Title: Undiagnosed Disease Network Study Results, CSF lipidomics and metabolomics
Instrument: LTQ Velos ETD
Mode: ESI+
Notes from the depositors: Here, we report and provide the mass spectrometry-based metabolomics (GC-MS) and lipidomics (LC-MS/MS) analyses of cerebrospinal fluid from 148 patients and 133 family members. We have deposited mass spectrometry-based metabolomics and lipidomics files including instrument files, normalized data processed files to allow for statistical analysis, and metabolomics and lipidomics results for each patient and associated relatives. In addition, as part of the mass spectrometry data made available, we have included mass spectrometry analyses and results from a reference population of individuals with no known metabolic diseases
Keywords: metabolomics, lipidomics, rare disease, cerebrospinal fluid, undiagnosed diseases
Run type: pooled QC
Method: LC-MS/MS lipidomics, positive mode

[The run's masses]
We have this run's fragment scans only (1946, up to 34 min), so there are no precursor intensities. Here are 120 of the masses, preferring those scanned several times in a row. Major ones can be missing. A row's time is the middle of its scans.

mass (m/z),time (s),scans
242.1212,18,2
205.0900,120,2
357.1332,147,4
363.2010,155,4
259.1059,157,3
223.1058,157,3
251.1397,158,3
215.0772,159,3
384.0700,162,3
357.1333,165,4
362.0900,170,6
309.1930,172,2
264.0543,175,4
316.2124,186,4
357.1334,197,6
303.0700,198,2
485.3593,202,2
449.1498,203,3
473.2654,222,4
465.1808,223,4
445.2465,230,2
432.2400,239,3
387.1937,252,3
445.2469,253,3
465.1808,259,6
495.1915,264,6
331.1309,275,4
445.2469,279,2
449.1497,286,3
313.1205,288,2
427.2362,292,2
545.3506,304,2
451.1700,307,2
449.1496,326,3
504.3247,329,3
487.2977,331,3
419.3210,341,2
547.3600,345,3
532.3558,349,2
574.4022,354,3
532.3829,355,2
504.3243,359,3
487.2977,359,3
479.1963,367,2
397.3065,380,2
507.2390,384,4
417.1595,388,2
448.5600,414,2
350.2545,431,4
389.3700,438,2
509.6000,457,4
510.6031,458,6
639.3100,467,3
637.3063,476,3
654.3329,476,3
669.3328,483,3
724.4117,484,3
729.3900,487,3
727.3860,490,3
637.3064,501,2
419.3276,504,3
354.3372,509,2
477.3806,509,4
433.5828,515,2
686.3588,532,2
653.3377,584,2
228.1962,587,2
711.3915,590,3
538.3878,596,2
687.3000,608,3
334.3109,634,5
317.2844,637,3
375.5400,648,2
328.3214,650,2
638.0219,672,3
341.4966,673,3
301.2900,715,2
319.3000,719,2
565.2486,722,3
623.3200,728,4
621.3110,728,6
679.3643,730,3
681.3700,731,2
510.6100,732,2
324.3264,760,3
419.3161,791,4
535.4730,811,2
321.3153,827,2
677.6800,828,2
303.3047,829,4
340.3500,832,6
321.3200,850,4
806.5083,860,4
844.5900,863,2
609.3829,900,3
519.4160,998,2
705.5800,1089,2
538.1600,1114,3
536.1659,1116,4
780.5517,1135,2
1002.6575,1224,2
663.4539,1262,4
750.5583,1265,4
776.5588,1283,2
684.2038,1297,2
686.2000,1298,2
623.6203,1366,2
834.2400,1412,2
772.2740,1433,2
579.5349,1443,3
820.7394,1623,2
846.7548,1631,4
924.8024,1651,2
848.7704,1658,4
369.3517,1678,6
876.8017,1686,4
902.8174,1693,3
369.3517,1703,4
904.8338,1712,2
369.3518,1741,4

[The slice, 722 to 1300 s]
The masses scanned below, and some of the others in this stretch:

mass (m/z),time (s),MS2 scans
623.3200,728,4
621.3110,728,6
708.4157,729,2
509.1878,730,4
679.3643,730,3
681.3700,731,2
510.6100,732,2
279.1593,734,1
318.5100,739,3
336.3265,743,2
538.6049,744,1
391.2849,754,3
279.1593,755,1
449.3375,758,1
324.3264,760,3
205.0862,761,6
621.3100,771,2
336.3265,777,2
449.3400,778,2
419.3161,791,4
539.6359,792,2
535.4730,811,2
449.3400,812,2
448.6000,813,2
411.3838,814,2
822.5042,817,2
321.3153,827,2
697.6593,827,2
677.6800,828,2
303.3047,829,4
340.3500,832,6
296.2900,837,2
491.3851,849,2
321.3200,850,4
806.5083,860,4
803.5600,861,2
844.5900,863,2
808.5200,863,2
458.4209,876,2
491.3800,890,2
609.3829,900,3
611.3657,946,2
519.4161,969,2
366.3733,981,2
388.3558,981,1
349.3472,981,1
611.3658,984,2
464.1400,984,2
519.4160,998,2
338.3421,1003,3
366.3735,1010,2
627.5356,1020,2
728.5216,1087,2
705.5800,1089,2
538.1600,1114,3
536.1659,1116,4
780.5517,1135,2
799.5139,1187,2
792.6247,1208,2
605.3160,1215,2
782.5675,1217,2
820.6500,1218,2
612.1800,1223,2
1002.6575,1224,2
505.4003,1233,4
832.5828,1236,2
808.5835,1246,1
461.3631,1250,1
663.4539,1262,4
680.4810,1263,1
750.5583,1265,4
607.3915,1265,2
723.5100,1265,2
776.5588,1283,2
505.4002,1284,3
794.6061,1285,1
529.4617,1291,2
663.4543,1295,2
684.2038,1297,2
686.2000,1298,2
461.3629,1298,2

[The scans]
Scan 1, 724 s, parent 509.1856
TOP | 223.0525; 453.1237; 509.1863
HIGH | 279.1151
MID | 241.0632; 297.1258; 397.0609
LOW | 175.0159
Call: Likely metal adduct ion.

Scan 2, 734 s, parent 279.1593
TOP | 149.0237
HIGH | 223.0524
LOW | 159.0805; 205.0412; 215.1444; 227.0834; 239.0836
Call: Tentatively Dibutyl phthalate, CCCCOC(=O)c1ccccc1C(=O)OCCCC or a related isomer (C16H22O4, [M+H]+). Class: Benzene and substituted derivatives.
Annotated peaks:
  149.0237 C8H5O3+

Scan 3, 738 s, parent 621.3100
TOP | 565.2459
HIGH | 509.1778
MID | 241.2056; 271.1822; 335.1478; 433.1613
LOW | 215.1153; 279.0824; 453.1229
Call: Ion formula C33H51O7P2+; adduct and structure open. This scan alone may not settle the call.

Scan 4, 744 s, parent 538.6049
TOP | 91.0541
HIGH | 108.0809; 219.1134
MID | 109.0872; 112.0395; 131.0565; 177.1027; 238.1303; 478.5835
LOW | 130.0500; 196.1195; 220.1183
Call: Losses from the precursor: C2H4O2 to 478.5835. Low-mass fragments fit 112.0395 C5H6NO2+, 108.0809 C7H10N+, 91.0541 C7H7+. Possible markers: 91.0541 (benzyl or tropylium). No formula scored well. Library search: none.

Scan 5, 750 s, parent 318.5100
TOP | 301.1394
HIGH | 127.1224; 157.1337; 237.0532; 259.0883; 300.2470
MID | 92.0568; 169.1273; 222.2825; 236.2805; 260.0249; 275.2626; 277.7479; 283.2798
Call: No formula scored well. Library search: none.

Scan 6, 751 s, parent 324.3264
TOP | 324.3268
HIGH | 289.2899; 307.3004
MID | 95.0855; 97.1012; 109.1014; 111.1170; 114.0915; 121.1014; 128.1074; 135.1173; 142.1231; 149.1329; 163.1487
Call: Ion C21H42NO+, likely [M+H]+ of C21H41NO; structure open. Class: Fatty Acyls.
Annotated peaks:
  324.3268 precursor
  307.3004 C21H39O+ loss of NH3
  289.2899 C21H37+ loss of H2O + NH3
  163.1487 C12H19+
  149.1329 C11H17+
  142.1231 C8H16NO+
  135.1173 C10H15+
  128.1074 C7H14NO+
  121.1014 C9H13+
  114.0915 C6H12NO+
  111.1170 C8H15+
  109.1014 C8H13+
  97.1012 C7H13+
  95.0855 C7H11+

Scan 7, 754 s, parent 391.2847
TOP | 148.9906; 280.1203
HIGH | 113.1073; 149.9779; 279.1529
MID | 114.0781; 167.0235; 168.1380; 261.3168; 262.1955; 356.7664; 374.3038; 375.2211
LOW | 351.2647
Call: Best ion formula, uncertain: C24H39O4+. This scan alone may not settle the call. Some main peaks are unassigned, so the spectrum may be mixed.

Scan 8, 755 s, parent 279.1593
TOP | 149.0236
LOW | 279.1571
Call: Ion C16H23O4+, likely [M+H]+ of C16H22O4; structure open.
Possible structures for C16H22O4 [M+H]+ (probability):
  Dibutyl phthalate, CCCCOC(=O)c1ccccc1C(=O)OCCCC 27%
  Diisobutyl phthalate, CC(C)COC(=O)c1ccccc1C(=O)OCC(C)C 7%
  Octyl hydrogen phthalate, CCCCCCCCOC(=O)c1ccccc1C(=O)O 7%
  not listed 59%
Annotated peaks:
  279.1571 precursor
  149.0236 C8H5O3+

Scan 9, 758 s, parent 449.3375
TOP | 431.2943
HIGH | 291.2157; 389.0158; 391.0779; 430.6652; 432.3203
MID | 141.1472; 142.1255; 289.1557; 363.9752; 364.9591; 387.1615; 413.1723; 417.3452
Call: Best ion formula, uncertain: C26H45N2O4+. This scan alone may not settle the call. Some main peaks are unassigned, so the spectrum may be mixed.

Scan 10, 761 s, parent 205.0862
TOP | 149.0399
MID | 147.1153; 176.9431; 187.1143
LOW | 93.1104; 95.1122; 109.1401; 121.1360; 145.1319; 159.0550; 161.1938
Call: Ion formula C12H13O3+; adduct and structure open. This scan alone may not settle the call.

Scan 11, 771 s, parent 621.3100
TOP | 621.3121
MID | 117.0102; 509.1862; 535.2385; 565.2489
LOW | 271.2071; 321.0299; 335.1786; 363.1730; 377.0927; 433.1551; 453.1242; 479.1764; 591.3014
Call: Ion C33H51O7P2+, likely [M+H]+ of C33H50O7P2; structure open. This scan alone may not settle the call.
Possible structures for C33H50O7P2 [M+H]+ (probability):
  CC(C)(C)c1ccc(OP2OCC3(CO2)COP(=O)(Oc2ccc(C(C)(C)C)cc2C(C)(C)C)OC3)c(C(C)(C)C)c1 29%
  CC(C)(C)c1ccc(OP2(=O)OCC3(CO2)COP(=O)(c2ccc(C(C)(C)C)cc2C(C)(C)C)OC3)c(C(C)(C)C)c1 (in silico) 3%
  not listed 68%
Annotated peaks:
  621.3121 precursor
  591.3014 C32H49O6P2+ loss of CH2O
  565.2489 C29H43O7P2+ loss of C4H8
  535.2385 C28H41O6P2+ loss of C5H10O
  509.1862 C25H35O7P2+
  479.1764 C24H33O6P2+
  453.1242 C21H27O7P2+
  433.1551 C19H31O7P2+
  377.0927 C15H23O7P2+
  363.1730 C20H28O4P+
  321.0299 C11H15O7P2+

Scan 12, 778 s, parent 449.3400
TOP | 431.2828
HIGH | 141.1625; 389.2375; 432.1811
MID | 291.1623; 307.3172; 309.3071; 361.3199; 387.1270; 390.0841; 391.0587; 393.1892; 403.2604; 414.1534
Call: Best ion formula, uncertain: C26H45N2O4+. This scan alone may not settle the call. Some main peaks are unassigned, so the spectrum may be mixed.

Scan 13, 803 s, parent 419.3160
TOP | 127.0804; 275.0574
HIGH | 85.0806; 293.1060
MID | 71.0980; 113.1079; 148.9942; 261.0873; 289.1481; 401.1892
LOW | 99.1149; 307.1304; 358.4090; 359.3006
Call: Ion formula C26H43O4+; adduct and structure open. This scan alone may not settle the call. Some main peaks are unassigned, so the spectrum may be mixed.

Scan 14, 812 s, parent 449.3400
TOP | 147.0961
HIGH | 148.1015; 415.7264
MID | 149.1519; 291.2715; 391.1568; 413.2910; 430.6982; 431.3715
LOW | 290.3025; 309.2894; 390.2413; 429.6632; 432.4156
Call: Best ion formula, uncertain: C26H45N2O4+. This scan alone may not settle the call. Some main peaks are unassigned, so the spectrum may be mixed.

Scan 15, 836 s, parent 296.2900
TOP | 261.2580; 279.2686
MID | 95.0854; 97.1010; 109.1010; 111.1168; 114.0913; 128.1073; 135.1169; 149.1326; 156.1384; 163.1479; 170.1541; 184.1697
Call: Low-mass fragments fit 95.0854 C7H11+. No formula scored well. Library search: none.

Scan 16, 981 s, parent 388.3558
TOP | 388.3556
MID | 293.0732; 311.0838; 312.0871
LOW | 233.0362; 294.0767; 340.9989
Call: Ion formula C24H47NNaO+; adduct and structure open. Another ion of the same compound would help confirm this.

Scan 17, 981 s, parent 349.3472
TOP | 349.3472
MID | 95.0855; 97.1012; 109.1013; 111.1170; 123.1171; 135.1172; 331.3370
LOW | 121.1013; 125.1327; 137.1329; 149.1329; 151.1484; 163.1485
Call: Probably FA 24:1, C24H46O2, as [M+H-H2O]+.
Annotated peaks:
  349.3472 precursor
  331.3370 C24H43+ loss of H2O
  163.1485 C12H19+
  151.1484 C11H19+
  149.1329 C11H17+
  137.1329 C10H17+
  135.1172 C10H15+
  125.1327 C9H17+
  123.1171 C9H15+
  121.1013 C9H13+
  111.1170 C8H15+
  109.1013 C8H13+
  97.1012 C7H13+
  95.0855 C7H11+

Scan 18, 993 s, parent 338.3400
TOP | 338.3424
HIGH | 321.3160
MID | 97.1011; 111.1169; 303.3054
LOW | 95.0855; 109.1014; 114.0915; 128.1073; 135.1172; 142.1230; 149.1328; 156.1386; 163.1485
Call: Tentatively the lipid FA 22:1 amide (C22H43NO, [M+H]+).
Annotated peaks:
  338.3424 precursor
  321.3160 C22H41O+ loss of NH3
  303.3054 C22H39+ loss of H2O + NH3
  163.1485 C12H19+
  156.1386 C9H18NO+
  149.1328 C11H17+
  142.1230 C8H16NO+
  135.1172 C10H15+
  128.1073 C7H14NO+
  114.0915 C6H12NO+
  111.1169 C8H15+
  109.1014 C8H13+
  97.1011 C7H13+
  95.0855 C7H11+

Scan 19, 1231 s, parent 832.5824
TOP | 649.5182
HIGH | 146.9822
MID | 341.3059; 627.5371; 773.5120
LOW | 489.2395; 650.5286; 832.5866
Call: Tentatively the lipid PC 38:4 (C46H84NO8P, [M+Na]+).
Annotated peaks:
  832.5866 precursor
  773.5120 C43H75NaO8P+ loss of C3H9N
  627.5371 C41H71O4+
  489.2395 C25H39NaO6P+
  341.3059 C21H41O3+
  146.9822 C2H5NaO4P+

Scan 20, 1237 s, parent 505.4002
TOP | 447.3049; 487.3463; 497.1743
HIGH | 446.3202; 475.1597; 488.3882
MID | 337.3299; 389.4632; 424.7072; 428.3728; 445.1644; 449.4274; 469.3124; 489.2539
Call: Best ion formula, uncertain: C30H53N2O4+. This scan alone may not settle the call.

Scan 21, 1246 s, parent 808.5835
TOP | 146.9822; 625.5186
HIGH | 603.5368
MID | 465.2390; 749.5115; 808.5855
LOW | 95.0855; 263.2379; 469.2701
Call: Best ion formula, uncertain: C44H84NNaO8P+.
Annotated peaks:
  808.5855 precursor
  749.5115 C41H75NaO8P+ loss of C3H9N
  603.5368 C39H71O4+
  465.2390 C23H39NaO6P+
  146.9822 C2H5NaO4P+

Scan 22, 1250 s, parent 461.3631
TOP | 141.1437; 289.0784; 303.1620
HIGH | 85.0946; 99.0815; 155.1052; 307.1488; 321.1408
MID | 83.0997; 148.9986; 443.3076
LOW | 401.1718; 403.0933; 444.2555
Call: Ion formula C29H49O4+; adduct and structure open. This scan alone may not settle the call. Some main peaks are unassigned, so the spectrum may be mixed.

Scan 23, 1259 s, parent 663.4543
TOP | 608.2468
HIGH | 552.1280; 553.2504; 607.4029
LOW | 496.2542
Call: Ion formula C42H64O4P+; adduct and structure open. This scan alone may not settle the call. Some main peaks are unassigned, so the spectrum may be mixed.

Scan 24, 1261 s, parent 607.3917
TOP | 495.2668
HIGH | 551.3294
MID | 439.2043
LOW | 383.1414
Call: Ion C38H56O4P+, likely [M+H]+ of C38H55O4P; structure open. Class: Organic phosphoric acids and derivatives.
Possible structures for C38H55O4P [M+H]+ (probability):
  CC(C)(C)c1ccc(OP(=O)(Oc2ccc(C(C)(C)C)cc2C(C)(C)C)Oc2ccc(C(C)(C)C)cc2C(C)(C)C)cc1 (in silico) 16%
  (2-tert-butylphenyl) bis(2,4-ditert-butylphenyl) phosphate, CC(C)(C)c1ccc(OP(=O)(Oc2ccccc2C(C)(C)C)Oc2ccc(C(C)(C)C)cc2C(C)(C)C)c(C(C)(C)C)c1 4%
  not listed 80%
Annotated peaks:
  551.3294 C34H48O4P+ loss of C4H8
  495.2668 C30H40O4P+
  439.2043 C26H32O4P+

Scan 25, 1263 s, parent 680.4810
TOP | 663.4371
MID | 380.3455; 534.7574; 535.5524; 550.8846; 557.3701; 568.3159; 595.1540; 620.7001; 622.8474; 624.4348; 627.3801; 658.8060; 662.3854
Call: Best ion formula, uncertain: C42H67NO4P+. Another ion of the same compound would help confirm this.

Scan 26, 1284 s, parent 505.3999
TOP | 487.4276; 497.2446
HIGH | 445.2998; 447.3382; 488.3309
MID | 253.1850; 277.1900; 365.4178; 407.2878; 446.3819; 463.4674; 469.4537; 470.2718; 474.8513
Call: Best ion formula, uncertain: C30H53N2O4+. This scan alone may not settle the call. Some main peaks are unassigned, so the spectrum may be mixed.

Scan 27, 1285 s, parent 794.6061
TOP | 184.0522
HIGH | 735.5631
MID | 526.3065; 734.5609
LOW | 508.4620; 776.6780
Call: Tentatively the lipid PC 38:3 (C46H86NO8P, [M+H-H2O]+).
Annotated peaks:
  526.3065 C28H47O7P+•

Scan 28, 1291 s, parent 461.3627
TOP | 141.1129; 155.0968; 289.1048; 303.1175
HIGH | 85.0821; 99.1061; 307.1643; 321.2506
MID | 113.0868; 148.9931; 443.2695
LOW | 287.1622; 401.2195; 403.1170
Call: Ion formula C29H49O4+; adduct and structure open. This scan alone may not settle the call. Some main peaks are unassigned, so the spectrum may be mixed.

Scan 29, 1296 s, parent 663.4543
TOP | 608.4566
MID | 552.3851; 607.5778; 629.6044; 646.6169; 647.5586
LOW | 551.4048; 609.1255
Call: Ion formula C42H64O4P+; adduct and structure open. This scan alone may not settle the call. Some main peaks are unassigned, so the spectrum may be mixed.

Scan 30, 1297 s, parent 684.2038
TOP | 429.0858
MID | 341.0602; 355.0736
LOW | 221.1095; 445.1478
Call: Likely siloxane background ion.

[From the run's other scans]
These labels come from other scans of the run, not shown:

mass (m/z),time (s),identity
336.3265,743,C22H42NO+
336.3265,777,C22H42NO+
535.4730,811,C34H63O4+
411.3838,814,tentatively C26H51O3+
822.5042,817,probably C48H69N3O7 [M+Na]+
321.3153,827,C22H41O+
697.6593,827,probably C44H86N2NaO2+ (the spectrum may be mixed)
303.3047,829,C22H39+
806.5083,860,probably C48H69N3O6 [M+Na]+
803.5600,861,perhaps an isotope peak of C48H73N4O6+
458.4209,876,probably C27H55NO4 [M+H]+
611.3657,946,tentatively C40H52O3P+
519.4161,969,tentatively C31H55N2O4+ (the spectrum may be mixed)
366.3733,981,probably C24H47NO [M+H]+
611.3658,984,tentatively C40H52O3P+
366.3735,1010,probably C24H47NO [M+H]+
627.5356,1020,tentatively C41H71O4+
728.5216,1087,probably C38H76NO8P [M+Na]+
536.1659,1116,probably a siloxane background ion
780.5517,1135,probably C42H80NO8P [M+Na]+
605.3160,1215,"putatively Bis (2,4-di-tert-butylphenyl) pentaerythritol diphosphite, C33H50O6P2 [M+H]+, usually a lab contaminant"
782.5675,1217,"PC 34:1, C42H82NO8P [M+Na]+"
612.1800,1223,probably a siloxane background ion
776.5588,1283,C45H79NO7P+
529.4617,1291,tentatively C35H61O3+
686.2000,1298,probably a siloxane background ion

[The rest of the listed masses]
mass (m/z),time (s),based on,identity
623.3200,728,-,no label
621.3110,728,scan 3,probably C33H51O7P2+
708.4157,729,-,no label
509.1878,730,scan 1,probably a metal adduct ion
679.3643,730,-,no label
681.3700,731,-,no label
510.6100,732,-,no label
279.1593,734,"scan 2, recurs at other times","tentatively Dibutyl phthalate or an isomer, C16H22O4 [M+H]+, usually a lab contaminant (perhaps background, or a peak's tail)"
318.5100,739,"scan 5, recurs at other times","no label (perhaps background, or a peak's tail)"
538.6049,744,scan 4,no label
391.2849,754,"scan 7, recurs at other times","tentatively C24H39O4+ (the spectrum may be mixed) (perhaps background, or a peak's tail)"
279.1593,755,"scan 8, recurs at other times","probably C16H22O4 [M+H]+ (perhaps background, or a peak's tail)"
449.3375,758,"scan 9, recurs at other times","tentatively C26H45N2O4+ (the spectrum may be mixed) (perhaps background, or a peak's tail)"
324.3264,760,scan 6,probably C21H41NO [M+H]+
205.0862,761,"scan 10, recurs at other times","probably C12H13O3+ (perhaps background, or a peak's tail)"
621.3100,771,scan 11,probably C33H50O7P2 [M+H]+
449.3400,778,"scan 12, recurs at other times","tentatively C26H45N2O4+ (the spectrum may be mixed) (perhaps background, or a peak's tail)"
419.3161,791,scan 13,probably C26H43O4+ (the spectrum may be mixed)
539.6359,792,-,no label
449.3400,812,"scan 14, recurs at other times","tentatively C26H45N2O4+ (the spectrum may be mixed) (perhaps background, or a peak's tail)"
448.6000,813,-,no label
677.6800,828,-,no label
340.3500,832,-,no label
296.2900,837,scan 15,no label
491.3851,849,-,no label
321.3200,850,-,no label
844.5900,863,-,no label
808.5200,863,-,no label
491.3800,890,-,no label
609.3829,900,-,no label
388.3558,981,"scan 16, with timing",probably [M+Na]+ of the molecule that gives 366.3733 (C24H47NO)
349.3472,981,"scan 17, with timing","likely FA 24:1, C24H46O2 [M+H-H2O]+, though it may just be [M+H-NH3]+ of the molecule that gives 366.3733 (C24H47NO)"
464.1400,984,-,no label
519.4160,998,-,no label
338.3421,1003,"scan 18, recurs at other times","tentatively FA 22:1 amide, C22H43NO [M+H]+, usually a lab contaminant (perhaps background, or a peak's tail)"
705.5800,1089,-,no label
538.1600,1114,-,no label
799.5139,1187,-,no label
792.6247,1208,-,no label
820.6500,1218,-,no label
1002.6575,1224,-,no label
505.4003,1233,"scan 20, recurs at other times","tentatively C30H53N2O4+ (perhaps background, or a peak's tail)"
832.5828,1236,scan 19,"tentatively PC 38:4, C46H84NO8P [M+Na]+"
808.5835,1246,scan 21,tentatively C44H84NNaO8P+
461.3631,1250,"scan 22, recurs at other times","probably C29H49O4+ (the spectrum may be mixed) (perhaps background, or a peak's tail)"
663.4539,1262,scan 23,probably C42H64O4P+ (the spectrum may be mixed)
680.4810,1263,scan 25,tentatively C42H67NO4P+
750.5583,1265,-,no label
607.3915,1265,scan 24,probably C38H55O4P [M+H]+
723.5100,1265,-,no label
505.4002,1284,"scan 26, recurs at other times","tentatively C30H53N2O4+ (the spectrum may be mixed) (perhaps background, or a peak's tail)"
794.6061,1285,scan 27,"tentatively PC 38:3, C46H86NO8P [M+H-H2O]+"
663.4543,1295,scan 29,probably C42H64O4P+ (the spectrum may be mixed)
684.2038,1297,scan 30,probably a siloxane background ion
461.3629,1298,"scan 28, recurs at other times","probably C29H49O4+ (the spectrum may be mixed) (perhaps background, or a peak's tail)"

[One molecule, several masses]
- At 981 s, 2 masses probably come from one molecule, C24H47NO: 366.3733 [M+H]+ and 388.3558 [M+Na]+.